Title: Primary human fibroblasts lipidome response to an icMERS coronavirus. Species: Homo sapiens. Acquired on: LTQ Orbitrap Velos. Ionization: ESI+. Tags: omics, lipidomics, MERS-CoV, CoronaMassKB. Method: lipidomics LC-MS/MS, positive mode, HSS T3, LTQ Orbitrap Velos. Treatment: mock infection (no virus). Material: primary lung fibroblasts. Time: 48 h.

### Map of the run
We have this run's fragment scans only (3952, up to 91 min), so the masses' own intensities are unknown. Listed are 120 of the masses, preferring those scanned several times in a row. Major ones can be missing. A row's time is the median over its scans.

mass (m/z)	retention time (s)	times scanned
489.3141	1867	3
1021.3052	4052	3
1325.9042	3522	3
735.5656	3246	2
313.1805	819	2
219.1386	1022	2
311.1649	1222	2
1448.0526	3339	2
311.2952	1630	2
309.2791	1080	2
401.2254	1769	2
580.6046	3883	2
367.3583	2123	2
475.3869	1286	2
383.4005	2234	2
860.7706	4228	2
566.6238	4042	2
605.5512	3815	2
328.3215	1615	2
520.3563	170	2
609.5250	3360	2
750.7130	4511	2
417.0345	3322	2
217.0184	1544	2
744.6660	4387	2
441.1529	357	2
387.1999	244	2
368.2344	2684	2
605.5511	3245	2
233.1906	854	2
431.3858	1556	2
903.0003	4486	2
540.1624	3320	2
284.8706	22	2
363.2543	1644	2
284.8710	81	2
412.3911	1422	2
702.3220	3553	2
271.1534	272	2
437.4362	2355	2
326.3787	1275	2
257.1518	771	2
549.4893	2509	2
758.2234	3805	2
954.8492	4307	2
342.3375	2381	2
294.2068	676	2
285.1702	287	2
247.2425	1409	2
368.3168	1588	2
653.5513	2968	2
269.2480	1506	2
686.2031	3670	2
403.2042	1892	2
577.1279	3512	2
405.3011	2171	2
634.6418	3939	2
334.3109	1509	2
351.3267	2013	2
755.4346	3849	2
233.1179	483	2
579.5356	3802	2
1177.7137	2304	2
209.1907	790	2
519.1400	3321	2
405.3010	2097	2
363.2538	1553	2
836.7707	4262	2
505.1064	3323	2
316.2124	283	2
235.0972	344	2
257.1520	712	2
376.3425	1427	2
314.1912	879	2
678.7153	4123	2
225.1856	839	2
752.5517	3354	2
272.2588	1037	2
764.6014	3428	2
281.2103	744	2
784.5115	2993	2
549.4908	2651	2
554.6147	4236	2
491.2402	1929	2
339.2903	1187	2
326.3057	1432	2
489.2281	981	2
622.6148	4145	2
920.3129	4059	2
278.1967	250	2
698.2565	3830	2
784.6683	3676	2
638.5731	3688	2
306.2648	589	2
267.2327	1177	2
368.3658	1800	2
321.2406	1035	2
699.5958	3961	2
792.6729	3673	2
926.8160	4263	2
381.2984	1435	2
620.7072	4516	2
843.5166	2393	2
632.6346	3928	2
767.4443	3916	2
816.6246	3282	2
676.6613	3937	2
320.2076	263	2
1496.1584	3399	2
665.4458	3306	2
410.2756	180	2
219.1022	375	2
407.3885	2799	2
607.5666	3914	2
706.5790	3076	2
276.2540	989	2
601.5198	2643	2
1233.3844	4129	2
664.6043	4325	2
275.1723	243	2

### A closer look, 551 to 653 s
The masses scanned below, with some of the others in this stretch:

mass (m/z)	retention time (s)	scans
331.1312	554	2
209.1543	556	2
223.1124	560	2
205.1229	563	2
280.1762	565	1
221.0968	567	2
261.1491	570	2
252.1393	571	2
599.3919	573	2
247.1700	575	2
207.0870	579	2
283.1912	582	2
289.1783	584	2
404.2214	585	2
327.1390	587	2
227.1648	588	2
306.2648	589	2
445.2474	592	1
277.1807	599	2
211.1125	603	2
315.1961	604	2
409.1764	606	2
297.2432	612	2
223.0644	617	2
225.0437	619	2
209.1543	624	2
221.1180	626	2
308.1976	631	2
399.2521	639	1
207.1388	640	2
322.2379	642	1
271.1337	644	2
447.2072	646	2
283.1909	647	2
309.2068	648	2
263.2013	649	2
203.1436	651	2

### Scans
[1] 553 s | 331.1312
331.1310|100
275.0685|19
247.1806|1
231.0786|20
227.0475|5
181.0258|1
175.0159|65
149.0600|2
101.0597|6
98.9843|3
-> Fragments: 231.0786 C10H16O4P+, 175.0159 C6H8O4P+. Tentative composition C15H24O6P+.
Structure candidates for C15H23O6P [M+H]+, most likely first: CCCCOP(=O)(OCC1(CO)COC1)Oc1ccccc1 (in silico) 15%; something else 85%

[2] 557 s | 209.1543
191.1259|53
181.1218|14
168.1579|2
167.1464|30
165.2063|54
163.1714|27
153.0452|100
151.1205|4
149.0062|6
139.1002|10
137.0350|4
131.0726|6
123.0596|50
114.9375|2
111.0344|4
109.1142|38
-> The ion is C13H21O2+. A better scan would help confirm this. Some main peaks are unassigned, so the spectrum may be mixed.

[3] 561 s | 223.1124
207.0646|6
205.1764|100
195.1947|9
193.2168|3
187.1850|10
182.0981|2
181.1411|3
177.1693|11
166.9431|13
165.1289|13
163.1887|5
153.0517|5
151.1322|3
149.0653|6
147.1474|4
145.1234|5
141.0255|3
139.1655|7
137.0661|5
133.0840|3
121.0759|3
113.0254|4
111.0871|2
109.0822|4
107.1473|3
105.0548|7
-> The ion is C16H15O+. A better scan would help confirm this. Some main peaks are unassigned, so the spectrum may be mixed.

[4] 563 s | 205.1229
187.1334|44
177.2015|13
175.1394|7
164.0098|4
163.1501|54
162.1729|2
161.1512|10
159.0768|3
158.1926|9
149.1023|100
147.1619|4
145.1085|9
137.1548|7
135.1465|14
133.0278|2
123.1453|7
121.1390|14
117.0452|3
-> The ion is C13H17O2+. A better scan would help confirm this. Some main peaks are unassigned, so the spectrum may be mixed.

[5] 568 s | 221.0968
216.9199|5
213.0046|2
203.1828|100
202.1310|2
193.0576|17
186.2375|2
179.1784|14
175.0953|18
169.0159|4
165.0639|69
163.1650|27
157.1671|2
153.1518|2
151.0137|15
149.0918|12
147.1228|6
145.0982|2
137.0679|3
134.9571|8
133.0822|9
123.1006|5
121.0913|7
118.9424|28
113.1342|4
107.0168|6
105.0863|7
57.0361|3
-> The ion is C16H13O+. A better scan would help confirm this. Some main peaks are unassigned, so the spectrum may be mixed.

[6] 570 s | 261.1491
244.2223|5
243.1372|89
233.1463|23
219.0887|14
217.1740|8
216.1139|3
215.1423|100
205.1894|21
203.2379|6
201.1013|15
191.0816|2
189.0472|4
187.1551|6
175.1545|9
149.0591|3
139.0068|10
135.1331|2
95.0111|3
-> The ion is C16H21O3+. A better scan would help confirm this.

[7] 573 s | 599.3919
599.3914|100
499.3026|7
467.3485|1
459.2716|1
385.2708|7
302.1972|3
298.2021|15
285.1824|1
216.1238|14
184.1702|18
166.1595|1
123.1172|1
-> Candidate ion formulas, none certain: C31H55N2O9+ 0.68. Under C31H55N2O9+: assigned ions: 499.3026 C25H43N2O8+, 385.2708 C20H37N2O5+, 302.1972 C15H28NO5+, 298.2021 C16H28NO4+, 216.1238 C10H18NO4+, 184.1702 C11H22NO+.

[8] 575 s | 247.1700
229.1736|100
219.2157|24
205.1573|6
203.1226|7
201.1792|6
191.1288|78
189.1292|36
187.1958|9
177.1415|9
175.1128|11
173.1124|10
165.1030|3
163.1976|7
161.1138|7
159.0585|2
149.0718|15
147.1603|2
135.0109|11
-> The ion is C16H23O2+. A better scan would help confirm this. Some main peaks are unassigned, so the spectrum may be mixed.

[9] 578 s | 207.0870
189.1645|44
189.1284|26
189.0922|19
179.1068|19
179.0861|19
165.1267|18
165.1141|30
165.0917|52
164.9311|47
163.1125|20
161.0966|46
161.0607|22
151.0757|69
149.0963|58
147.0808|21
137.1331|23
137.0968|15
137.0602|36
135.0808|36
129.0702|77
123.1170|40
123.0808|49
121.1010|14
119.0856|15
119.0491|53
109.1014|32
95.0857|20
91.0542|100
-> Small ions: 137.0968 C9H13O+.

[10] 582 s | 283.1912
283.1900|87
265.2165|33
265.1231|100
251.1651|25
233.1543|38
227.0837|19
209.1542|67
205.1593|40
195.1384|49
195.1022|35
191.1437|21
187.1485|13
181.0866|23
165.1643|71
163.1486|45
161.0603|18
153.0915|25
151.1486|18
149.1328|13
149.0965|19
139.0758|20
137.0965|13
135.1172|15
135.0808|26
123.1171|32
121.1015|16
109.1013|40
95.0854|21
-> Assigned product ions: 209.1542 C13H21O2+, 195.1384 C12H19O2+, 165.1643 C12H21+. Likely formula C16H26O4 ([M+H]+, ion C16H27O4+).

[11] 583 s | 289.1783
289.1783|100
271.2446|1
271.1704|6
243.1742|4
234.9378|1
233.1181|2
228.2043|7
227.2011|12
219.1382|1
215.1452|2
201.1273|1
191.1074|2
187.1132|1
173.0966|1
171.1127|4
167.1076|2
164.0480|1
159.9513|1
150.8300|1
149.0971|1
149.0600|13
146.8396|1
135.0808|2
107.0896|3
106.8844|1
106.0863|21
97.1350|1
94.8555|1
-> Small ions: 167.1076 C10H15O2+, 149.0971 C10H13O+, 135.0808 C9H11O+.

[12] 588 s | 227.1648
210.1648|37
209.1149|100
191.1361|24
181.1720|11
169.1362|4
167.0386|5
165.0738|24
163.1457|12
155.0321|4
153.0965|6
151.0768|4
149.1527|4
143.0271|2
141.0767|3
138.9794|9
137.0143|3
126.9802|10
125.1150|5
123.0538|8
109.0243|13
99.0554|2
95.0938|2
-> The ion is C13H23O3+. A better scan would help confirm this. Some main peaks are unassigned, so the spectrum may be mixed.

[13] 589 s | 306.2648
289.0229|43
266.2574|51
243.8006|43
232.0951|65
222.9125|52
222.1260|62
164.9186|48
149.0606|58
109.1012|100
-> Tentative composition C16H36NO4+. This ion alone may not settle the call.

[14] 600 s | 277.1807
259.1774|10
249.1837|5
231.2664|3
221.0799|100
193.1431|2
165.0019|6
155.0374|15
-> Tentative composition C17H25O3+. This ion alone may not settle the call. Some main peaks are unassigned, so the spectrum may be mixed.

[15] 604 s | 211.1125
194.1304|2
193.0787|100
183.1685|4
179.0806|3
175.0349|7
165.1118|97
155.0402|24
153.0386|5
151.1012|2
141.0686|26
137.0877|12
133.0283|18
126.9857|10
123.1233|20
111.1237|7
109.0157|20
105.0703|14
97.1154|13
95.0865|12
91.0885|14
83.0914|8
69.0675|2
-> The ion is C15H15O+. A better scan would help confirm this. Some main peaks are unassigned, so the spectrum may be mixed.

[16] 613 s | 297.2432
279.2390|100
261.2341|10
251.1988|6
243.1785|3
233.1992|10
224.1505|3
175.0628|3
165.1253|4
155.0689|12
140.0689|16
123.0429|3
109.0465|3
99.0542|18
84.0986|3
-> The ion is C18H33O3+. A better scan would help confirm this. Some main peaks are unassigned, so the spectrum may be mixed.

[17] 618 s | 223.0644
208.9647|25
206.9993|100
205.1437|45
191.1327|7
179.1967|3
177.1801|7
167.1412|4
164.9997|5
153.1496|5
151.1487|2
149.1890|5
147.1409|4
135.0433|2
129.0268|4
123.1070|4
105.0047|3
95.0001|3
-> Reads as siloxane background ion. A better scan would help confirm this.

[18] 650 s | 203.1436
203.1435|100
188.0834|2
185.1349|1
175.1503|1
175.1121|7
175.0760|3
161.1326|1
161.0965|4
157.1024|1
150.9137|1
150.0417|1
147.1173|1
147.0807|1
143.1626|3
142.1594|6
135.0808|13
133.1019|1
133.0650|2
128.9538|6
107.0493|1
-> Tentative composition C14H19O+.

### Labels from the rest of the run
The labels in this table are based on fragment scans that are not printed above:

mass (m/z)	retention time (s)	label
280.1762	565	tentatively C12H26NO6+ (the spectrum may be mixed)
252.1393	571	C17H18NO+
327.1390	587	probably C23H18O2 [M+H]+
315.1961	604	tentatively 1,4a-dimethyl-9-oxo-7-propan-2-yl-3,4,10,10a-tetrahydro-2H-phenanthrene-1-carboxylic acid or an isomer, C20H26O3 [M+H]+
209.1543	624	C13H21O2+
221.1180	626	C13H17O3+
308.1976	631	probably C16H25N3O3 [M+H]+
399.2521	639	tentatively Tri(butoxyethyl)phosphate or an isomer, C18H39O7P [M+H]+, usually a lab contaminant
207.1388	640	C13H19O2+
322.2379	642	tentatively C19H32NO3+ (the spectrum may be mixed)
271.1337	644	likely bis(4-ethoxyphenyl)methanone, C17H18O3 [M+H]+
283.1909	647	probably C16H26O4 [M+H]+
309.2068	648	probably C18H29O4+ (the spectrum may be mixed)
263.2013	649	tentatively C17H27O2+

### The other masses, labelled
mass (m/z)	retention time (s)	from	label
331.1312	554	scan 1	tentatively C15H24O6P+
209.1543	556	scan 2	probably C13H21O2+ (the spectrum may be mixed)
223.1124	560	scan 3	probably C16H15O+ (the spectrum may be mixed)
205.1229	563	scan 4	probably C13H17O2+ (the spectrum may be mixed)
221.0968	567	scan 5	probably C16H13O+ (the spectrum may be mixed)
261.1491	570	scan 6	probably C16H21O3+
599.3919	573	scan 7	unknown
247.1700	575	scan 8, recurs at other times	probably C16H23O2+ (the spectrum may be mixed) (perhaps background, or a peak's tail)
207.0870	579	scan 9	unknown
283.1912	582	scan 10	probably C16H26O4 [M+H]+
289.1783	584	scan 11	unknown
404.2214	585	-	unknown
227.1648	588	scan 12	probably C13H23O3+ (the spectrum may be mixed)
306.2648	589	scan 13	tentatively C16H36NO4+
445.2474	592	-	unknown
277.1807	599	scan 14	tentatively C17H25O3+ (the spectrum may be mixed)
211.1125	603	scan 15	probably C15H15O+ (the spectrum may be mixed)
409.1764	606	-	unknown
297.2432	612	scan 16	probably C18H33O3+ (the spectrum may be mixed)
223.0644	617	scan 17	probably a siloxane background ion
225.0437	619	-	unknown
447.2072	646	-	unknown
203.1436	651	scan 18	tentatively C14H19O+